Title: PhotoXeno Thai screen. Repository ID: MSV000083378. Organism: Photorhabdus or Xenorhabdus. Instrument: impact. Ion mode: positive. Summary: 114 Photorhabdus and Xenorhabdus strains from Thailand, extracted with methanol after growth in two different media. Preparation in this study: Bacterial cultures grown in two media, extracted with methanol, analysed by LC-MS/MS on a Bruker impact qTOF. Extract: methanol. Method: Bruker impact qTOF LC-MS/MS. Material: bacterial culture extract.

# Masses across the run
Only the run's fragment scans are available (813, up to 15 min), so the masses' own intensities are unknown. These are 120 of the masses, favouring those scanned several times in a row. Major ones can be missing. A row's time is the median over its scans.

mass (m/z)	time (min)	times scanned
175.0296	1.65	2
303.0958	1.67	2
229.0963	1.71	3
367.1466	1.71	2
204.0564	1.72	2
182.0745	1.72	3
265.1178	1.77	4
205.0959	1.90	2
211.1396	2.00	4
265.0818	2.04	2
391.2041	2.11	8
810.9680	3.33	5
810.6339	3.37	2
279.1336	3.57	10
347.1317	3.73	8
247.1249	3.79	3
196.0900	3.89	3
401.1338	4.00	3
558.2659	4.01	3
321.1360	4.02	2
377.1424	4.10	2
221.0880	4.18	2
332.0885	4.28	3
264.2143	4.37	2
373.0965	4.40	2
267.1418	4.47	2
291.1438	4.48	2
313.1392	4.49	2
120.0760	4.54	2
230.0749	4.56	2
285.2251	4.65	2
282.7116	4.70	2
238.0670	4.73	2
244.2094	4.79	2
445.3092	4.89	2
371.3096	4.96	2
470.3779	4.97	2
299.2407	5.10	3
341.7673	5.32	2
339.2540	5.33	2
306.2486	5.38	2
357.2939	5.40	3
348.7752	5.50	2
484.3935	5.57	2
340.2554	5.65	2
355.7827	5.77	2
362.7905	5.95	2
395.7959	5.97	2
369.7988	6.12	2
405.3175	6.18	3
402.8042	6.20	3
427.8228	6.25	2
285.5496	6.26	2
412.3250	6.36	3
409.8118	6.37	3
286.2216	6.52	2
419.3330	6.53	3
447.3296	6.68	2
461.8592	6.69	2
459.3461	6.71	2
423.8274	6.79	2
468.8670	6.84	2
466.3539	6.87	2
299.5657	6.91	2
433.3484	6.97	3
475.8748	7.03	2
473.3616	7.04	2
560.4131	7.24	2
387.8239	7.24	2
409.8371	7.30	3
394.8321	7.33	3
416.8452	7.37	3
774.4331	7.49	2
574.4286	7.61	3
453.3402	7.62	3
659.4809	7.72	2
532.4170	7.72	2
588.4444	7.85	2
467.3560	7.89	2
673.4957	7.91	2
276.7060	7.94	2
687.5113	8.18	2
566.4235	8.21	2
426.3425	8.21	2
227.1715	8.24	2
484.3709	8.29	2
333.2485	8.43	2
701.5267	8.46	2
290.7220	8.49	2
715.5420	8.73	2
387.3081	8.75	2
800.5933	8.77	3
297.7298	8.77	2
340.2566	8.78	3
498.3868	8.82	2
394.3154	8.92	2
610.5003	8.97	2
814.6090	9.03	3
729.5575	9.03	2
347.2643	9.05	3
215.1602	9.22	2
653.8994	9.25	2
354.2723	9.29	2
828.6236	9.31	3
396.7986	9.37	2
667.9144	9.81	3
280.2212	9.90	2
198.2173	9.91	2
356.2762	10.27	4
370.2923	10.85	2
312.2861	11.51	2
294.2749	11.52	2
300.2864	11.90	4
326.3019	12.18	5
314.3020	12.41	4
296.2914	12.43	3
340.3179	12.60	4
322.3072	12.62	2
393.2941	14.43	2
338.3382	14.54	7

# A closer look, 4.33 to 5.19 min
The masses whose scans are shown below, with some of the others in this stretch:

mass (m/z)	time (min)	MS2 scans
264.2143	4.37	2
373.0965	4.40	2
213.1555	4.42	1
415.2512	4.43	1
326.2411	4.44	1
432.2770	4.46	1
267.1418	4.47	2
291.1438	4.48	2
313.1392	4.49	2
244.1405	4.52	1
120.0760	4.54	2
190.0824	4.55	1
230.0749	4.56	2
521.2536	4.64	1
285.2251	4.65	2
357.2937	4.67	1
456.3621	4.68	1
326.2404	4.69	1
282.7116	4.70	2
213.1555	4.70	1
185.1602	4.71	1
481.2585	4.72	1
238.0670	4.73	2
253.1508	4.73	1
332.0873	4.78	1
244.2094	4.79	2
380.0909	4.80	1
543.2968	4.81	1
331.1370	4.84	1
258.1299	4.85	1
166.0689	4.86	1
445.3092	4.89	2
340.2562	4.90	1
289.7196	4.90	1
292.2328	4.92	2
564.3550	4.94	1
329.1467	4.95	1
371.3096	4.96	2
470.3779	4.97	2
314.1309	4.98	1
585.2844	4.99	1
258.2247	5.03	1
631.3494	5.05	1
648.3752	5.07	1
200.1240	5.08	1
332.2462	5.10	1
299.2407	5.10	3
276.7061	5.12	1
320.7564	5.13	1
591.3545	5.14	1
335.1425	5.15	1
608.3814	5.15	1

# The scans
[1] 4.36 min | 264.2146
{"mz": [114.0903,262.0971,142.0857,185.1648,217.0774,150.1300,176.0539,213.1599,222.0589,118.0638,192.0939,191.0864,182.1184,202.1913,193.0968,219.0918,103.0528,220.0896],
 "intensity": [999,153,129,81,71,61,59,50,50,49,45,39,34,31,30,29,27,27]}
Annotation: Candidate ion formulas, none certain: C13H30NO4+, score 0.08. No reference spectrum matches.

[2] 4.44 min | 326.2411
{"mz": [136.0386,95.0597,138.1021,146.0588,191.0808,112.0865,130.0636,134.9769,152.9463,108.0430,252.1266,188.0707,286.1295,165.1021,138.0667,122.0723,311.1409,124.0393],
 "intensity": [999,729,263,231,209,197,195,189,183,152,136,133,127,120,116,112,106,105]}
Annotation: Candidate ion formulas, none certain: C15H37NO4P+, score 0.15. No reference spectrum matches.

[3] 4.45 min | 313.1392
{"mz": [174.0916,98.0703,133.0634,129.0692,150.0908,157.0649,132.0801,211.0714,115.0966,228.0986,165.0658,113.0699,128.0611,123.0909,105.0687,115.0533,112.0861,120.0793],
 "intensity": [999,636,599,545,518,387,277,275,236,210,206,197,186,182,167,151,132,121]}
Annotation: Formula: undetermined. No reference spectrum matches.

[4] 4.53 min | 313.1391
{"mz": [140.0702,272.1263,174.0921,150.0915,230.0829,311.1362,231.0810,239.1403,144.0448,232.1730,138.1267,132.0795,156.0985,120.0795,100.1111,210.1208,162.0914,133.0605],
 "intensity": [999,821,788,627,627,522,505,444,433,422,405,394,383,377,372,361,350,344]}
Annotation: Losses from the precursor: C2H2O3 to 239.1403. Fragments with one fitting formula: 100.1111 C6H14N+. Formula: undetermined. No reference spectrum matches.

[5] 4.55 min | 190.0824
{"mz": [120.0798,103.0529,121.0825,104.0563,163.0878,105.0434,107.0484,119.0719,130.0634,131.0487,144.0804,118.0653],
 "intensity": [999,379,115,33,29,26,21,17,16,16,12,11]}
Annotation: C9H11F3N+ fits the precursor's mass; [M+H]+ of C9H10F3N. Structure not assigned.

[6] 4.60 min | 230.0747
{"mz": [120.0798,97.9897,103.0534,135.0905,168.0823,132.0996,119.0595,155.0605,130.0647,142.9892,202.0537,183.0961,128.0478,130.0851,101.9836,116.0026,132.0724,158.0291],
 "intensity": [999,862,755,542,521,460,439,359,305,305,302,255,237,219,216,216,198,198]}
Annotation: Losses from the precursor: H3PO4 to 132.0996. Formula: undetermined. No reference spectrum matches.

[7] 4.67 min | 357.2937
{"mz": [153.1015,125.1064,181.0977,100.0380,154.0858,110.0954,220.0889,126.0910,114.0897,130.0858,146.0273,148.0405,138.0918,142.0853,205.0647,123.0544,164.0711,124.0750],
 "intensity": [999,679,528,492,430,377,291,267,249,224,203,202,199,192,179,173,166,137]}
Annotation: Formula: undetermined. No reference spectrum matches.

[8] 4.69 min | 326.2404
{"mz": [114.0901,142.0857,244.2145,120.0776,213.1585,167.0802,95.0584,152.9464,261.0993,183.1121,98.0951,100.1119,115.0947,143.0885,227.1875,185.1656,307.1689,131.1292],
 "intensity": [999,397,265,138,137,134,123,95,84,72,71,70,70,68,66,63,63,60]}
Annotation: Fragments with one fitting formula: 131.1292 C5H15N4+, 100.1119 C6H14N+, 98.0951 C6H12N+. Candidate ion formulas, none certain: C17H32N3O3+, score 0.21. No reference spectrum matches.

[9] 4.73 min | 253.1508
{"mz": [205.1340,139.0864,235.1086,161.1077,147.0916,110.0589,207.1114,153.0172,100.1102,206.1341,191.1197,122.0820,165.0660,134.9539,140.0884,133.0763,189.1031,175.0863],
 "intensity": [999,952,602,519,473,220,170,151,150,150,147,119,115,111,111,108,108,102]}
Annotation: Losses from the precursor: C2H6O to 207.1114. Fragments with one fitting formula: 100.1102 C6H14N+. Formula: undetermined. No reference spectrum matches.

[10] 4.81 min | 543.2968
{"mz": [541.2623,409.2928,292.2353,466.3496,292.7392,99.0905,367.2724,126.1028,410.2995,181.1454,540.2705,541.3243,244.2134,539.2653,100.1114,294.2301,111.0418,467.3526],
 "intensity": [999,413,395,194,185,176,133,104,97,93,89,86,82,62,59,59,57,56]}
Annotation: Best ion formula, uncertain: C24H47O13+. This scan alone may not settle the call. Much of the strong signal is not assigned to this ion.

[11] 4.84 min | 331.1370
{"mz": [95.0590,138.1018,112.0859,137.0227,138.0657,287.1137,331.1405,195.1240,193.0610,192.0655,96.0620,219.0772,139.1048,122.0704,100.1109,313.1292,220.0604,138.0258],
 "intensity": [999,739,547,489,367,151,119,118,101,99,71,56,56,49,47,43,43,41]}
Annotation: C16H19N4O4+; most likely C16H18N4O4 as [M+H]+. No structure assigned. Confidence 0.92. Likely class: Carboxylic acids and derivatives.
Chance of each structure for C16H18N4O4 [M+H]+: CC1OC(c2cccc(O)c2O)=NC1C(=O)NCCc1cnc[nH]1, p=0.15; not listed, p=0.85

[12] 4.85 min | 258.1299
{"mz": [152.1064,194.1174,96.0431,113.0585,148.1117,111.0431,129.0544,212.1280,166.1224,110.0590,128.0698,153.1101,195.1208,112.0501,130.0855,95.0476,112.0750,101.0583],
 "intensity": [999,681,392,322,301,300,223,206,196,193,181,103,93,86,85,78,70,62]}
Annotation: C12H20NO5+; most likely C12H19NO5 as [M+H]+. No structure assigned. Confidence 0.73.

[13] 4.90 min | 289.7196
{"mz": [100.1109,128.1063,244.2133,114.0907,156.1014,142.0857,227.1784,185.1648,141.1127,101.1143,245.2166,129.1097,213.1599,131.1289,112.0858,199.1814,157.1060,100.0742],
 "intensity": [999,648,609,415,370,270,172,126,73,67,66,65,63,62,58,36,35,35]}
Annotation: Formula: undetermined. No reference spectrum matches.

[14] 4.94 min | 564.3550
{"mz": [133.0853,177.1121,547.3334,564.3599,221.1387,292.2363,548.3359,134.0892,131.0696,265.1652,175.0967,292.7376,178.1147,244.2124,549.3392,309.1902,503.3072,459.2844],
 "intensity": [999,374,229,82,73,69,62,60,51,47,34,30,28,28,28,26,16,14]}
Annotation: Losses from the precursor: NH3 to 547.3334. [M+NH4]+ of C24H50O13, probably dodecaethylene glycol, OCCOCCOCCOCCOCCOCCOCCOCCOCCOCCOCCOCCO. Confidence 0.89. Likely class: Organooxygen compounds.
Chance of each structure for C24H50O13 [M+NH4]+: dodecaethylene glycol, OCCOCCOCCOCCOCCOCCOCCOCCOCCOCCOCCOCCO, p=0.89; not listed, p=0.11

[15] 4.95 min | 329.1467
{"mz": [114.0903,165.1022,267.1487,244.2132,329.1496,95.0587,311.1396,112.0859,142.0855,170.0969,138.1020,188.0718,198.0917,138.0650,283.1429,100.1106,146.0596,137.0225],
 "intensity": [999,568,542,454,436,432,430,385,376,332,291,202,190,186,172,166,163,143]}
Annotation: Best ion formula, uncertain: C18H21N2O4+. Confidence 0.63.
Chance of each structure for C18H20N2O4 [M+H]+: O=C(O)c1ccc(-c2ccc(OCCN3CCOCC3)cc2)cn1 (in silico), p=0.08; CC1CC(Nc2ccc(NC3=CC(=O)OC(C)C3)cc2)=CC(=O)O1, p=0.07; not listed, p=0.85

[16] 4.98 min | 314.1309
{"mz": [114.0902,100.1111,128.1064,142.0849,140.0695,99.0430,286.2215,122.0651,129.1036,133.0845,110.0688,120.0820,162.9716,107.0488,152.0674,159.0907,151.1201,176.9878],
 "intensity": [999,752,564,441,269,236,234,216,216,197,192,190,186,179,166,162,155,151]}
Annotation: Fragments with one fitting formula: 100.1111 C6H14N+. Formula: undetermined. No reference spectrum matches.

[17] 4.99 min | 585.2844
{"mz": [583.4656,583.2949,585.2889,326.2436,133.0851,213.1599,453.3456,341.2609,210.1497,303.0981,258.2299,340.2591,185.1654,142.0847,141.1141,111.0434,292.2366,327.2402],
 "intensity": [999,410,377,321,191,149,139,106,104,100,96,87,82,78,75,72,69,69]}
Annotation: Comes out with scan 14, and together they fit one molecule, C24H50O13, as [M+NH4]+ there and [M+K]+ here. So this ion is probably C24H50KO13+.

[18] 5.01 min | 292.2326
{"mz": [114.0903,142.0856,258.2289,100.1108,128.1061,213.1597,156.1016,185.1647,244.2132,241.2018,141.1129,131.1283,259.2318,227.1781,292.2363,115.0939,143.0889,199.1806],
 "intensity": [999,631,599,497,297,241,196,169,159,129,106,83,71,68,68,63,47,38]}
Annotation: Fragments with one fitting formula: 131.1283 C5H15N4+, 100.1108 C6H14N+. Candidate ion formulas, none certain: C12H30N5O3+, score 0.12. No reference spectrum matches.

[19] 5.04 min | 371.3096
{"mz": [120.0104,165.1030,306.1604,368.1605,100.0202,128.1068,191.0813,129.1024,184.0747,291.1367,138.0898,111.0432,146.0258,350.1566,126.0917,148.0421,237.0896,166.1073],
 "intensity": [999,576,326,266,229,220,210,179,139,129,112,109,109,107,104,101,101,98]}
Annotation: Formula: undetermined. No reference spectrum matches.

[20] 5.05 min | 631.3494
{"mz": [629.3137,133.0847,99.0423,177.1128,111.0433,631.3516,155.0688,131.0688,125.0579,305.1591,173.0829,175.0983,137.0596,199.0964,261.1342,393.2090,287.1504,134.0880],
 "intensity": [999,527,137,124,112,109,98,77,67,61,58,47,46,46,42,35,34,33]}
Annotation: Best ion formula, uncertain: C28H55O15+.

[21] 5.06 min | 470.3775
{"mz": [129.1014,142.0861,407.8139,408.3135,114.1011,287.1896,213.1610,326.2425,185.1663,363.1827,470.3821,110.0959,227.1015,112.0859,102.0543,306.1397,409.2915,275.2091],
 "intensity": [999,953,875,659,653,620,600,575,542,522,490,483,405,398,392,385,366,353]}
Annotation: Fragments with one fitting formula: 102.0543 C4H8NO2+. Formula: undetermined. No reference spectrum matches.

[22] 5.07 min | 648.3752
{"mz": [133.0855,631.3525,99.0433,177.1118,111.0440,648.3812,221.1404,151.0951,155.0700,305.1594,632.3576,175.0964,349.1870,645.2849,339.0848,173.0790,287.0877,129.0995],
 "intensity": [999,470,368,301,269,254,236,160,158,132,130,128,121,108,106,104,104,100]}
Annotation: Losses from the precursor: NH3 to 631.3525. Candidate ion formulas, none certain: C28H58NO15+, score 0.48; C41H50N3O4+, score 0.09. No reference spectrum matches.

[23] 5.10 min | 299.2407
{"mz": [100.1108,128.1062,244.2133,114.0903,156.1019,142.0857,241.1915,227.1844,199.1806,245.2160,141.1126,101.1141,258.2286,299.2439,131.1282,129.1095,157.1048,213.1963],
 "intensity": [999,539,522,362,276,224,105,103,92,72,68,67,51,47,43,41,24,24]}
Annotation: Fragments with one fitting formula: 100.1108 C6H14N+. Candidate ion formulas, none certain: C15H31N4O2+, score 0.14. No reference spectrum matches.

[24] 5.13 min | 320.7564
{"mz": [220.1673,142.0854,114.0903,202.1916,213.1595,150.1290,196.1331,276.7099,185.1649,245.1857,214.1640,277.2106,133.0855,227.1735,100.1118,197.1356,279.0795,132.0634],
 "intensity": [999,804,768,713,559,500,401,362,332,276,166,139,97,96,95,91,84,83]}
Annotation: Fragments with one fitting formula: 100.1118 C6H14N+. Formula: undetermined. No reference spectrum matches.

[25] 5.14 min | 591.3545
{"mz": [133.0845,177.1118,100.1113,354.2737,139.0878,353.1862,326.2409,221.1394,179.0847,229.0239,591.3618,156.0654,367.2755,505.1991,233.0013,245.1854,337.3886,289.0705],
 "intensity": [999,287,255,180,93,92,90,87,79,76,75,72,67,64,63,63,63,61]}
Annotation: [M+H]+ of C26H54O14, probably HO-PEG13-OH, OCCOCCOCCOCCOCCOCCOCCOCCOCCOCCOCCOCCOCCO. Confidence 0.77. Likely class: Organooxygen compounds. This scan alone may not settle the call.
Chance of each structure for C26H54O14 [M+H]+: HO-PEG13-OH, OCCOCCOCCOCCOCCOCCOCCOCCOCCOCCOCCOCCOCCO, p=0.77; not listed, p=0.23

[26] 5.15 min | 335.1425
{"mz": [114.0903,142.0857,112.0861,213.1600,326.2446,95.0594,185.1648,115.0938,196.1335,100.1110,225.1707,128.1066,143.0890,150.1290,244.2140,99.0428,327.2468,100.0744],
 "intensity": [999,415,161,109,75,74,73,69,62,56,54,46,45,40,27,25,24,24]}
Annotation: Fragments with one fitting formula: 100.1110 C6H14N+. Candidate ion formulas, none certain: C13H23N2O8+, score 0.34. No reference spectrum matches.

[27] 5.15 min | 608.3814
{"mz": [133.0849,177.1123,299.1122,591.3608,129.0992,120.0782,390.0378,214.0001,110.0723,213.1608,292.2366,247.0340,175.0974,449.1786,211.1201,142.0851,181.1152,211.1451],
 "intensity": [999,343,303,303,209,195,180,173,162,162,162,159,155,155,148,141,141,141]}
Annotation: Elutes with scan 25, and the two masses fit one molecule, C26H54O14, as [M+H]+ there and [M+NH4]+ here. [M+NH4]+ of C26H54O14; best candidate, uncertain: HO-PEG13-OH, OCCOCCOCCOCCOCCOCCOCCOCCOCCOCCOCCOCCOCCO. Confidence 0.60.
Chance of each structure for C26H54O14 [M+NH4]+: HO-PEG13-OH, OCCOCCOCCOCCOCCOCCOCCOCCOCCOCCOCCOCCOCCO, p=0.60; not listed, p=0.40

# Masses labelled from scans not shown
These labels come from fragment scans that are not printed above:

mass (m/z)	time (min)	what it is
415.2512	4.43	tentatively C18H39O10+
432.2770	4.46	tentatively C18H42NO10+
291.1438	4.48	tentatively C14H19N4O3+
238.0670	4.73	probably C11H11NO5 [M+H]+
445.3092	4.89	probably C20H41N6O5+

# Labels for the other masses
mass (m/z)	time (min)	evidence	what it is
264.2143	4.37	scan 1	unknown
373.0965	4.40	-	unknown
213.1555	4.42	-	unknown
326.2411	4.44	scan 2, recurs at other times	unknown (perhaps background, or a peak's tail)
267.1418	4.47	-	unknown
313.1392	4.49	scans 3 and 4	unknown
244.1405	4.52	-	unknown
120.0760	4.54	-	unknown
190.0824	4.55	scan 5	probably C9H10F3N [M+H]+
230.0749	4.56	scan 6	unknown
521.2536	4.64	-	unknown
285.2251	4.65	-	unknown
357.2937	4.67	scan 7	unknown
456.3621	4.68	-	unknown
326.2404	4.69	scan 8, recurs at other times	unknown (perhaps background, or a peak's tail)
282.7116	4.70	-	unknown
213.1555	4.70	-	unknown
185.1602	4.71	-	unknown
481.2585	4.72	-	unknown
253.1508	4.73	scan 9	unknown
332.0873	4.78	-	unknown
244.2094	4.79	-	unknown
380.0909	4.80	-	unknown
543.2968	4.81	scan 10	tentatively C24H47O13+ (the spectrum may be mixed)
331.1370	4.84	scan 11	probably C16H18N4O4 [M+H]+
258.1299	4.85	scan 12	probably C12H19NO5 [M+H]+
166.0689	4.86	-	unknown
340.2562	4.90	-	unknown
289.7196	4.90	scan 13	unknown
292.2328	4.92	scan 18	unknown
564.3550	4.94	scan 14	likely dodecaethylene glycol, C24H50O13 [M+NH4]+, usually a lab contaminant
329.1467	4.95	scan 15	tentatively C18H21N2O4+
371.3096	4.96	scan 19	unknown
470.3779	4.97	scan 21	unknown
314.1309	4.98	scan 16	unknown
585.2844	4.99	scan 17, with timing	probably [M+K]+ of the molecule that gives 564.3550 (likely dodecaethylene glycol), usually a lab contaminant
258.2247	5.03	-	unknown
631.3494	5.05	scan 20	tentatively C28H55O15+
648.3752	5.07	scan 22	unknown
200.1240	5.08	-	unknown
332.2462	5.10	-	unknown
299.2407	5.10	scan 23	unknown
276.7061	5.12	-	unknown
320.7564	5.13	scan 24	unknown
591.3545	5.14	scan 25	likely HO-PEG13-OH, C26H54O14 [M+H]+, usually a lab contaminant
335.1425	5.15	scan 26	unknown
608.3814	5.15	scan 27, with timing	probably [M+NH4]+ of the molecule that gives 591.3545 (likely HO-PEG13-OH), usually a lab contaminant

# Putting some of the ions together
- At 4.94 min, 2 masses probably come from one molecule, likely dodecaethylene glycol (C24H50O13), usually a lab contaminant: 564.3550 [M+NH4]+ and 585.2844 [M+K]+.
- At 5.14 min, 2 masses probably come from one molecule, likely HO-PEG13-OH (C26H54O14), usually a lab contaminant: 591.3545 [M+H]+ and 608.3814 [M+NH4]+.